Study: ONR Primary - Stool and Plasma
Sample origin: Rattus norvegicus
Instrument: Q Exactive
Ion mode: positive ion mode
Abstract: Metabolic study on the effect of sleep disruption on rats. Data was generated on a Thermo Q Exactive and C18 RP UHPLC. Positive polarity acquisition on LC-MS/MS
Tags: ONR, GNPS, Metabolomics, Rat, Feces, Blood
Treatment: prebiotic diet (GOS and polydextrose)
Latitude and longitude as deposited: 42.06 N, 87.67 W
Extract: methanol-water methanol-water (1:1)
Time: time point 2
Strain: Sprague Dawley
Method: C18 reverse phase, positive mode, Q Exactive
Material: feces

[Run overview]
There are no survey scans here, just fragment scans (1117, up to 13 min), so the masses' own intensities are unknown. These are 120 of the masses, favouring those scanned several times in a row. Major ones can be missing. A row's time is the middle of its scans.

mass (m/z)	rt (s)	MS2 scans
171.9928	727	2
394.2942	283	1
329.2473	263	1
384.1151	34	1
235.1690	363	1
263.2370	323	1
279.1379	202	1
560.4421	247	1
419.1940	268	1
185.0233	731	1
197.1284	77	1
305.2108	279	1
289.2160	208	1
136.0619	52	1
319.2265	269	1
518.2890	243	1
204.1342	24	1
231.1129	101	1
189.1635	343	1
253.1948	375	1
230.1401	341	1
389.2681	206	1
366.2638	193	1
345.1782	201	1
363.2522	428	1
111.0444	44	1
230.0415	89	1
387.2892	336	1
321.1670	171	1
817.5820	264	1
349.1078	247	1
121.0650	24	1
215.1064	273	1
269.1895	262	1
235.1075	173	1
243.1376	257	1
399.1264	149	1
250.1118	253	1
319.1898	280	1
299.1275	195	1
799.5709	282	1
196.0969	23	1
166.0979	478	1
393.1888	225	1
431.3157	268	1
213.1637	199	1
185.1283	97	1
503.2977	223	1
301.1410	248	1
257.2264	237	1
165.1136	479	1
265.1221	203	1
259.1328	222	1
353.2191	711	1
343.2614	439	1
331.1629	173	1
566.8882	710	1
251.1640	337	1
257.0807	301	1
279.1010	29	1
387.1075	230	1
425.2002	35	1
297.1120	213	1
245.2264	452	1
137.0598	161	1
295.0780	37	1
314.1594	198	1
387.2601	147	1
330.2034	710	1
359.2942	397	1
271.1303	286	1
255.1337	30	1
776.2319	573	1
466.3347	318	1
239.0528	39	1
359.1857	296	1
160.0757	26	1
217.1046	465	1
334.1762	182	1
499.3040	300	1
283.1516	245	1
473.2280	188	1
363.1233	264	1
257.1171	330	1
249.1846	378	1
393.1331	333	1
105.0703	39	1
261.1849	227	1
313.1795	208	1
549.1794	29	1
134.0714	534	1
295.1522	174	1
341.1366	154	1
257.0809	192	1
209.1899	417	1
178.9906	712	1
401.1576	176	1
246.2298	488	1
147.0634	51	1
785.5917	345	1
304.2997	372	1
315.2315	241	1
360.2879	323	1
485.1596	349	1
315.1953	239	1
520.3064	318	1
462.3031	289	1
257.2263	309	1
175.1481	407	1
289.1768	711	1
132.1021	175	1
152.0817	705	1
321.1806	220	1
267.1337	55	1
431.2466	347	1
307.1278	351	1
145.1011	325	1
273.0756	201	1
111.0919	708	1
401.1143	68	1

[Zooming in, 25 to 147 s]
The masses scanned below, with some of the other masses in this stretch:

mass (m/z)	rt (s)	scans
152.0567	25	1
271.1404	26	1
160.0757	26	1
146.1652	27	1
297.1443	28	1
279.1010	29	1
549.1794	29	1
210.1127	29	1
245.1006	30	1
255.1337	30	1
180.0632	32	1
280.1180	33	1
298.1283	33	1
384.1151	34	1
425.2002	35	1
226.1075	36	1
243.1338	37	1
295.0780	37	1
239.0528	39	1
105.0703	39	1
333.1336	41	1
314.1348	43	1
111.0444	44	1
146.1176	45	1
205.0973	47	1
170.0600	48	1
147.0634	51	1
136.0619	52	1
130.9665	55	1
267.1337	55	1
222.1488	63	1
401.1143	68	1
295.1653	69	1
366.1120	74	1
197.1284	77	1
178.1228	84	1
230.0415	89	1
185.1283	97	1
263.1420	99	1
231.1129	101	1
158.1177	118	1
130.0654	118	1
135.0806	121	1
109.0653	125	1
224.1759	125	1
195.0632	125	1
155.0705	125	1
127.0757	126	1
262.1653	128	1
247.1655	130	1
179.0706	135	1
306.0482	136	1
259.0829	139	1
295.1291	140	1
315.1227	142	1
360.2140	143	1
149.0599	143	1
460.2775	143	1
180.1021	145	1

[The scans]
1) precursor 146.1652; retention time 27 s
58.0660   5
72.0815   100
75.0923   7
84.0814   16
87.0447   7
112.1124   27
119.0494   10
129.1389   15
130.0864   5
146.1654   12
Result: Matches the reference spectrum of spermidine. Formula C7H19N3, ion [M+H]+, structure NCCCCNCCCN.
Peaks: m/z 146.1654 precursor; m/z 129.1389 C7H17N2+ (NH3 lost); m/z 75.0923 C3H11N2+ (C4H9N lost); m/z 72.0815 C4H10N+ from *CCCCN; m/z 58.0660 C3H8N+ (C4H12N2 lost)

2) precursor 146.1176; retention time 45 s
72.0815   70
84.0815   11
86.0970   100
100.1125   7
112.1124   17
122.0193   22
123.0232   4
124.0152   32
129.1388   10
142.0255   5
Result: Composition C7H16NO2+; not identified further.
Peaks: m/z 100.1125 C6H14N+ (CH2O2 lost); m/z 86.0970 C5H12N+ (C2H4O2 lost); m/z 84.0815 C5H10N+ (C2H6O2 lost); m/z 72.0815 C4H10N+ (C3H6O2 lost)

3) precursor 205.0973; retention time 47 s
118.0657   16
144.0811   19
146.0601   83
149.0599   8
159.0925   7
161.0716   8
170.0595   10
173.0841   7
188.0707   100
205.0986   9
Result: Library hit: Tryptophan; C11H12N2O2; [M+H]+; NC(Cc1c[nH]c2ccccc12)C(=O)O. The isomer O=C(O)CNCc1c[nH]c2ccccc12 fits about as well.
Peaks: m/z 205.0986 precursor; m/z 188.0707 C11H10NO2+ (NH3 lost); m/z 170.0595 C11H8NO+ (H2O + NH3 lost); m/z 159.0925 C10H11N2+ (CH2O2 lost); m/z 146.0601 C9H8NO+ (C2H5NO lost); m/z 144.0811 C10H10N+ (CH3NO2 lost); m/z 118.0657 C8H8N+ (C3H5NO2 lost)

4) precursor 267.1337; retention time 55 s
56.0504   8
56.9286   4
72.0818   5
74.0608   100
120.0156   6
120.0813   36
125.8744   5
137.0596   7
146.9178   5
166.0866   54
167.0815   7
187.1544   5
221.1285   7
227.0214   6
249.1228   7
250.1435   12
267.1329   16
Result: [M+H]+ of C13H18N2O4. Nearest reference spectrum H-Thr-Phe-OH, CC(O)C(N)C(=O)NC(Cc1ccccc1)C(=O)O; the fit is partial, so an isomer is as likely.
Peaks: m/z 267.1329 precursor; m/z 221.1285 C12H17N2O2+ (CH2O2 lost); m/z 166.0866 C9H12NO2+; m/z 137.0596 C8H9O2+; m/z 120.0813 C8H10N+; m/z 74.0608 C3H8NO+; m/z 72.0818 C4H10N+; m/z 56.0504 C3H6N+

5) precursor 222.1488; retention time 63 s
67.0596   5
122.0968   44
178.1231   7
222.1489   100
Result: Composition C13H20NO2+; not identified further.
Peaks: m/z 222.1489 precursor; m/z 178.1231 C11H16NO+ (C2H4O lost); m/z 122.0968 C8H12N+

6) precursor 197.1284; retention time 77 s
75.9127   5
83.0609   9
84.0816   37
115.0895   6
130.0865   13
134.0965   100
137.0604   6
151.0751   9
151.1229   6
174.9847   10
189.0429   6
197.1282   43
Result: Composition C10H17N2O2+; not identified further.
Peaks: m/z 197.1282 precursor; m/z 151.1229 C9H15N2+ (CH2O2 lost); m/z 151.0751 C9H11O2+ (CH6N2 lost); m/z 137.0604 C8H9O2+ (C2H8N2 lost); m/z 134.0965 C9H12N+ (CH5NO2 lost); m/z 130.0865 C6H12NO2+ (C4H5N lost); m/z 84.0816 C5H10N+; m/z 83.0609 C4H7N2+

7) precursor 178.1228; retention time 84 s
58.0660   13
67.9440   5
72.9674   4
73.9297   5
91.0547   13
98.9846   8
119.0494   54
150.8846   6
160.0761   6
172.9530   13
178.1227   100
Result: Composition C11H16NO+; not identified further.
Candidates for C11H16NO [M]+, with the chance of each: (2-formylphenyl)methyl-trimethylazanium, C[N+](C)(C)Cc1ccccc1C=O 0.25; [(E)-2-(4-hydroxyphenyl)ethenyl]-trimethylazanium, C[N+](C)(C)C=Cc1ccc(O)cc1 0.06; trimethyl(phenacyl)azanium, C[N+](C)(C)CC(=O)c1ccccc1 0.05; trimethyl-(4-methylbenzoyl)azanium, Cc1ccc(C(=O)[N+](C)(C)C)cc1 0.04; other 0.60
Peaks: m/z 178.1227 precursor; m/z 119.0494 C8H7O+ (C3H9N lost); m/z 91.0547 C7H7+ (C4H9NO lost); m/z 58.0660 C3H8N+

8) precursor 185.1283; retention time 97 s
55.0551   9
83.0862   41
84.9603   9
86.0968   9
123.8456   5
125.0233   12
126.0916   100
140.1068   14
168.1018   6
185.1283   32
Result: Composition C9H17N2O2+; not identified further.
Peaks: m/z 185.1283 precursor; m/z 168.1018 C9H14NO2+ (NH3 lost); m/z 140.1068 C8H14NO+ (CH3NO lost); m/z 126.0916 C7H12NO+ (C2H5NO lost); m/z 86.0968 C5H12N+ (C4H5NO2 lost); m/z 83.0862 C6H11+; m/z 55.0551 C4H7+

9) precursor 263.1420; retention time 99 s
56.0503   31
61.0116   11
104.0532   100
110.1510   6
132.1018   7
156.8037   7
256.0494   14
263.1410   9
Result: Ion C11H23N2O3S+, likely [M+H]+ of C11H22N2O3S; structure open.
Peaks: m/z 263.1410 precursor; m/z 132.1018 C6H14NO2+; m/z 104.0532 C4H10NS+; m/z 61.0116 C2H5S+; m/z 56.0503 C3H6N+

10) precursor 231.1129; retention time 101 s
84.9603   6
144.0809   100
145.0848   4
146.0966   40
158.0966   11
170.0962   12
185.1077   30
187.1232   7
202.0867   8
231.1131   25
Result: Ion C13H15N2O2+, likely [M+H]+ of C13H14N2O2; structure open.
Peaks: m/z 231.1131 precursor; m/z 202.0867 C12H12NO2+ (CH3N lost); m/z 187.1232 C12H15N2+ (CO2 lost); m/z 185.1077 C12H13N2+ (CH2O2 lost); m/z 170.0962 C12H12N+ (CH3NO2 lost); m/z 158.0966 C11H12N+ (C2H3NO2 lost); m/z 146.0966 C10H12N+ (C3H3NO2 lost); m/z 144.0809 C10H10N+ (C3H5NO2 lost)

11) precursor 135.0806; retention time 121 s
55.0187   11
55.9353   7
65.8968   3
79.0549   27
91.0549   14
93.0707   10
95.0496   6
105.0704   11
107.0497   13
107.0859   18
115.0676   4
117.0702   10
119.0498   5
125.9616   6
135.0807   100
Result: Composition C9H11O+; not identified further.
Candidates for C9H12O2 [M+H-H2O]+, with the chance of each: 3a-hydroxy-5,6,7,7a-tetrahydro-4H-inden-1-one, O=C1C=CC2(O)CCCCC12 0.05; 7-hydroxy-3a,4,5,6,7,7a-hexahydroinden-1-one, O=C1C=CC2CCCC(O)C12 0.03; 3-(cyclohexen-1-yl)prop-2-enoic acid, O=C(O)C=CC1=CCCCC1 0.03; other 0.89
Peaks: m/z 135.0807 precursor; m/z 119.0498 C8H7O+ (CH4 lost); m/z 117.0702 C9H9+ (H2O lost); m/z 107.0859 C8H11+ (CO lost); m/z 107.0497 C7H7O+ (C2H4 lost); m/z 105.0704 C8H9+ (CH2O lost); m/z 95.0496 C6H7O+ (C3H4 lost); m/z 93.0707 C7H9+ (C2H2O lost); m/z 91.0549 C7H7+ (C2H4O lost); m/z 79.0549 C6H7+ (C3H4O lost); m/z 55.0187 C3H3O+ (C6H8 lost)

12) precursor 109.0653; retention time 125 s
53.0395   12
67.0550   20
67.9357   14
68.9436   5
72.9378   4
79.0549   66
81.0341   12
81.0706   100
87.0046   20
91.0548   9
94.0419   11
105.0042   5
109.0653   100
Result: Composition C7H9O+; not identified further.
Candidates for C7H8O [M+H]+, with the chance of each: Benzyl alcohol, OCc1ccccc1 0.07; 2-propenylfuran, CC=Cc1ccco1 0.04; other 0.89
Peaks: m/z 109.0653 precursor; m/z 94.0419 C6H6O+•; m/z 91.0548 C7H7+ (H2O lost); m/z 81.0706 C6H9+ (CO lost); m/z 81.0341 C5H5O+ (C2H4 lost); m/z 79.0549 C6H7+ (CH2O lost); m/z 67.0550 C5H7+ (C2H2O lost); m/z 53.0395 C4H5+ (C3H4O lost)

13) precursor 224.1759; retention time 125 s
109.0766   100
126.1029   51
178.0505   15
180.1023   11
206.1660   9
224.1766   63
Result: Ion C12H22N3O+, likely [M+H]+ of C12H21N3O; structure open.
Peaks: m/z 224.1766 precursor; m/z 206.1660 C12H20N3+ (H2O lost); m/z 126.1029 C6H12N3+ (C6H10O lost); m/z 109.0766 C6H9N2+

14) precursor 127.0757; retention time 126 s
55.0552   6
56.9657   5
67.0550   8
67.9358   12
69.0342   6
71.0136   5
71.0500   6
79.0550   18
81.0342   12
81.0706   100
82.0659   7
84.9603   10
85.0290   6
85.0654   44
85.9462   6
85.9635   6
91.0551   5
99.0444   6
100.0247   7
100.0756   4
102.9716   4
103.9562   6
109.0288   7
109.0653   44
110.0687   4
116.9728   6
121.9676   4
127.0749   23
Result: Ion C7H11O2+, likely [M+H]+ of C7H10O2; structure open.
Peaks: m/z 127.0749 precursor; m/z 109.0653 C7H9O+ (H2O lost); m/z 99.0444 C5H7O2+ (C2H4 lost); m/z 91.0551 C7H7+ (2 H2O lost); m/z 85.0654 C5H9O+ (C2H2O lost); m/z 85.0290 C4H5O2+ (C3H6 lost); m/z 81.0706 C6H9+ (CH2O2 lost); m/z 81.0342 C5H5O+ (C2H6O lost); m/z 79.0550 C6H7+ (CH4O2 lost); m/z 71.0500 C4H7O+ (C3H4O lost); m/z 71.0136 C3H3O2+ (C4H8 lost); m/z 69.0342 C4H5O+ (C3H6O lost); m/z 67.0550 C5H7+ (C2H4O2 lost); m/z 55.0552 C4H7+ (C3H4O2 lost)

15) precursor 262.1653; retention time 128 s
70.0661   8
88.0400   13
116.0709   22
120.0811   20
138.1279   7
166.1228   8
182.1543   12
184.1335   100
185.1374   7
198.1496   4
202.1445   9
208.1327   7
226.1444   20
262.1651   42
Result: Ion C12H24NO5+, likely [M+H]+ of C12H23NO5; structure open.
Peaks: m/z 262.1651 precursor; m/z 226.1444 C12H20NO3+ (2 H2O lost); m/z 208.1327 C12H18NO2+ (3 H2O lost); m/z 202.1445 C10H20NO3+ (C2H4O2 lost); m/z 198.1496 C11H20NO2+ (CH2O2 + H2O lost); m/z 184.1335 C10H18NO2+ (C2H6O3 lost); m/z 182.1543 C11H20NO+ (CH4O4 lost); m/z 166.1228 C10H16NO+; m/z 138.1279 C9H16N+; m/z 120.0811 C8H10N+; m/z 116.0709 C5H10NO2+; m/z 88.0400 C3H6NO2+; m/z 70.0661 C4H8N+

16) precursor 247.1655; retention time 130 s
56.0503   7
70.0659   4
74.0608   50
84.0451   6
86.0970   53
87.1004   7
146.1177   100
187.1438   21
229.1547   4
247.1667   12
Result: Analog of Thr-Ile (CCC(C)C(NC(=O)C(N)C(C)O)C(=O)O); mass difference +14.0157, +CH2. Formula C11H22N2O4, [M+H]+. Suggests one more CH2 (methylated form or homolog). The scaffold is a hypothesis.
Peaks: m/z 247.1667 precursor; m/z 229.1547 C11H21N2O3+ (H2O lost); m/z 187.1438 C9H19N2O2+ (C2H4O2 lost); m/z 146.1177 C7H16NO2+; m/z 86.0970 C5H12N+; m/z 84.0451 C4H6NO+; m/z 74.0608 C3H8NO+; m/z 70.0659 C4H8N+; m/z 56.0503 C3H6N+

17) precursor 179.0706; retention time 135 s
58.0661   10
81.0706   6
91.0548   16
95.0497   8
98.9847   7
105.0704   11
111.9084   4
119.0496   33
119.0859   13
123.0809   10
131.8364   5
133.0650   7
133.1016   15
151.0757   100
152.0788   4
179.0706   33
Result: Composition C10H11O3+; not identified further.
Peaks: m/z 179.0706 precursor; m/z 151.0757 C9H11O2+ (CO lost); m/z 133.0650 C9H9O+ (CH2O2 lost); m/z 123.0809 C8H11O+ (C2O2 lost); m/z 119.0496 C8H7O+ (C2H4O2 lost); m/z 105.0704 C8H9+ (C2H2O3 lost); m/z 95.0497 C6H7O+ (C4H4O2 lost); m/z 91.0548 C7H7+ (C3H4O3 lost); m/z 81.0706 C6H9+ (C4H2O3 lost)

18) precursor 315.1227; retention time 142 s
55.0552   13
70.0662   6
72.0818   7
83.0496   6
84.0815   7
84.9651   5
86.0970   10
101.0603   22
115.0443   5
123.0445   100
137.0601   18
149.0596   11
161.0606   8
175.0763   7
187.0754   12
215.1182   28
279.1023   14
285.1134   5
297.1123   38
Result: Ion C18H19O5+, likely [M+H]+ of C18H18O5; structure open.
Peaks: m/z 297.1123 C18H17O4+ (H2O lost); m/z 285.1134 C17H17O4+ (CH2O lost); m/z 279.1023 C18H15O3+ (2 H2O lost); m/z 187.0754 C12H11O2+; m/z 175.0763 C11H11O2+; m/z 161.0606 C10H9O2+; m/z 149.0596 C9H9O2+; m/z 137.0601 C8H9O2+; m/z 123.0445 C7H7O2+; m/z 101.0603 C5H9O2+; m/z 83.0496 C5H7O+; m/z 55.0552 C4H7+

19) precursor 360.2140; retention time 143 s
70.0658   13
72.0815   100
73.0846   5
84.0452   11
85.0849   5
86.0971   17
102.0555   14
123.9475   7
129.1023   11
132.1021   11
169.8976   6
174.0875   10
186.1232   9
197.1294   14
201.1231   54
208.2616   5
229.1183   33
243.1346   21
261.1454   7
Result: Ion C16H30N3O6+, likely [M+H]+ of C16H29N3O6; structure open.
Peaks: m/z 261.1454 C11H21N2O5+ (C5H9NO lost); m/z 243.1346 C11H19N2O4+; m/z 229.1183 C10H17N2O4+; m/z 201.1231 C9H17N2O3+; m/z 197.1294 C10H17N2O2+; m/z 186.1232 C8H16N3O2+; m/z 174.0875 C6H12N3O3+; m/z 132.1021 C6H14NO2+; m/z 129.1023 C6H13N2O+; m/z 102.0555 C4H8NO2+; m/z 86.0971 C5H12N+; m/z 84.0452 C4H6NO+; m/z 72.0815 C4H10N+; m/z 70.0658 C4H8N+

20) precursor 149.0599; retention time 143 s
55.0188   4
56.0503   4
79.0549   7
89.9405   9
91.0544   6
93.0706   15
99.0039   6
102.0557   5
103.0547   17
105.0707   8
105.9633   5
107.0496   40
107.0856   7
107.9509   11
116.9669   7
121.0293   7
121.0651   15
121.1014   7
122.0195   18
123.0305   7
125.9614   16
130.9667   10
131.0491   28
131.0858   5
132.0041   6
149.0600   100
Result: Composition C9H9O2+; not identified further.
Peaks: m/z 149.0600 precursor; m/z 131.0491 C9H7O+ (H2O lost); m/z 121.0651 C8H9O+ (CO lost); m/z 121.0293 C7H5O2+ (C2H4 lost); m/z 107.0496 C7H7O+ (C2H2O lost); m/z 105.0707 C8H9+ (CO2 lost); m/z 103.0547 C8H7+ (CH2O2 lost); m/z 93.0706 C7H9+ (C2O2 lost); m/z 91.0544 C7H7+ (C2H2O2 lost); m/z 79.0549 C6H7+ (C3H2O2 lost); m/z 55.0188 C3H3O+ (C6H6O lost)

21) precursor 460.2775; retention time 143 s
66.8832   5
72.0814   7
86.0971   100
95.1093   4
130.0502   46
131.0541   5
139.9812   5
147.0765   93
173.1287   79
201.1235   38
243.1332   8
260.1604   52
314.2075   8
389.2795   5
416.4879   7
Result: Ion C20H38N5O7+, likely [M+H]+ of C20H37N5O7; structure open.
Peaks: m/z 314.2075 C15H28N3O4+; m/z 260.1604 C11H22N3O4+; m/z 201.1235 C9H17N2O3+; m/z 173.1287 C8H17N2O2+; m/z 147.0765 C5H11N2O3+; m/z 130.0502 C5H8NO3+; m/z 86.0971 C5H12N+; m/z 72.0814 C4H10N+

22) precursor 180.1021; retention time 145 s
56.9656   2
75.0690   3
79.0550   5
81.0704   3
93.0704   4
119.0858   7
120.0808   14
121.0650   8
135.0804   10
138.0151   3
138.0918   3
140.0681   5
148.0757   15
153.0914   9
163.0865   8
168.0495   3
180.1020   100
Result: Composition C10H14NO2+; not identified further. Possibly formed in the source.
Peaks: m/z 180.1020 precursor; m/z 153.0914 C9H13O2+ (HCN lost); m/z 148.0757 C9H10NO+ (CH4O lost); m/z 138.0918 C8H12NO+ (C2H2O lost); m/z 135.0804 C9H11O+ (CH3NO lost); m/z 121.0650 C8H9O+ (C2H5NO lost); m/z 120.0808 C8H10N+ (C2H4O2 lost); m/z 119.0858 C9H11+ (CH3NO2 lost); m/z 93.0704 C7H9+ (C3H5NO2 lost); m/z 81.0704 C6H9+ (C4H5NO2 lost); m/z 79.0550 C6H7+

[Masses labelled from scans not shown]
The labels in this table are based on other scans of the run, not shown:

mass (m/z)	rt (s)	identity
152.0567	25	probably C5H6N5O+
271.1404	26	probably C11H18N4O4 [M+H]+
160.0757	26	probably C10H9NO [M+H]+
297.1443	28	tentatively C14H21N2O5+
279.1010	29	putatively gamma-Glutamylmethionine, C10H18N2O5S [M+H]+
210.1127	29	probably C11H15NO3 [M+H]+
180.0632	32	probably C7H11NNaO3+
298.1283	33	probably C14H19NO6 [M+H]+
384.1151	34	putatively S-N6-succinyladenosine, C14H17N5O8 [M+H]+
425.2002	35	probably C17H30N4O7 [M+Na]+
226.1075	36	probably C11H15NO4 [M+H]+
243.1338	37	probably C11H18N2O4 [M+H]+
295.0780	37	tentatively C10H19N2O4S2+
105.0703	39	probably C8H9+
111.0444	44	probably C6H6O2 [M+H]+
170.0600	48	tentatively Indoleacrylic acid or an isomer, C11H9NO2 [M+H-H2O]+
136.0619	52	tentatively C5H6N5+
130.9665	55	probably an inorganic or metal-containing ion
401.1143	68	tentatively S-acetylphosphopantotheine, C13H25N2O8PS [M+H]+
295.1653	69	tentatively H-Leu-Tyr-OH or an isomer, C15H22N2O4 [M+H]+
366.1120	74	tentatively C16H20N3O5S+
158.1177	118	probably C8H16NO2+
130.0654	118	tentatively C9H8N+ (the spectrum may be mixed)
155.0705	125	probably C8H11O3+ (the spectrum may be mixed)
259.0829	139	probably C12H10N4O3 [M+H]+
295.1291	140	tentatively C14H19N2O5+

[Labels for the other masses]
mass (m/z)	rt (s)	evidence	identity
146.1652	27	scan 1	putatively spermidine, C7H19N3 [M+H]+
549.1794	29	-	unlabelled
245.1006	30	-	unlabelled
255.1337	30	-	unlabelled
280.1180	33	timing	probably [M+H-H2O]+ of the molecule that gives 298.1283 (C14H19NO6)
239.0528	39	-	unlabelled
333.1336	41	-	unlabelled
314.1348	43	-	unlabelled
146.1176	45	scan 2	C7H16NO2+
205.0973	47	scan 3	putatively Tryptophan or an isomer, C11H12N2O2 [M+H]+
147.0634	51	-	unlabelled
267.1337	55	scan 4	tentatively H-Thr-Phe-OH or an isomer, C13H18N2O4 [M+H]+
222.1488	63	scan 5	C13H20NO2+
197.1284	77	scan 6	C10H17N2O2+
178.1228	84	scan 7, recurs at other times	C11H16NO+ (perhaps background, or a peak's tail)
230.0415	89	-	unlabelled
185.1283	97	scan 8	C9H17N2O2+
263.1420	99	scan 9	probably C11H22N2O3S [M+H]+
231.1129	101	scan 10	probably C13H14N2O2 [M+H]+
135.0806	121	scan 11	C9H11O+
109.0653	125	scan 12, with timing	probably [M+H-H2O]+ of the molecule that gives 127.0757 (C7H10O2)
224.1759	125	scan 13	probably C12H21N3O [M+H]+
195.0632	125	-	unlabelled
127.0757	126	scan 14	probably C7H10O2 [M+H]+
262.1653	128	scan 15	probably C12H23NO5 [M+H]+
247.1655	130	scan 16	probably C11H22N2O4 [M+H]+
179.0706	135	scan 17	C10H11O3+
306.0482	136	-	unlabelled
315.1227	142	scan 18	probably C18H18O5 [M+H]+
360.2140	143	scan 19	probably C16H29N3O6 [M+H]+
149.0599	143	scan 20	C9H9O2+
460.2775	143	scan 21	probably C20H37N5O7 [M+H]+
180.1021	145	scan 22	C10H14NO2+

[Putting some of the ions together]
- At 33 s, 2 masses probably come from one molecule, C14H19NO6: 298.1283 [M+H]+ and 280.1180 [M+H-H2O]+.
- At 126 s, 2 masses probably come from one molecule, C7H10O2: 127.0757 [M+H]+ and 109.0653 [M+H-H2O]+.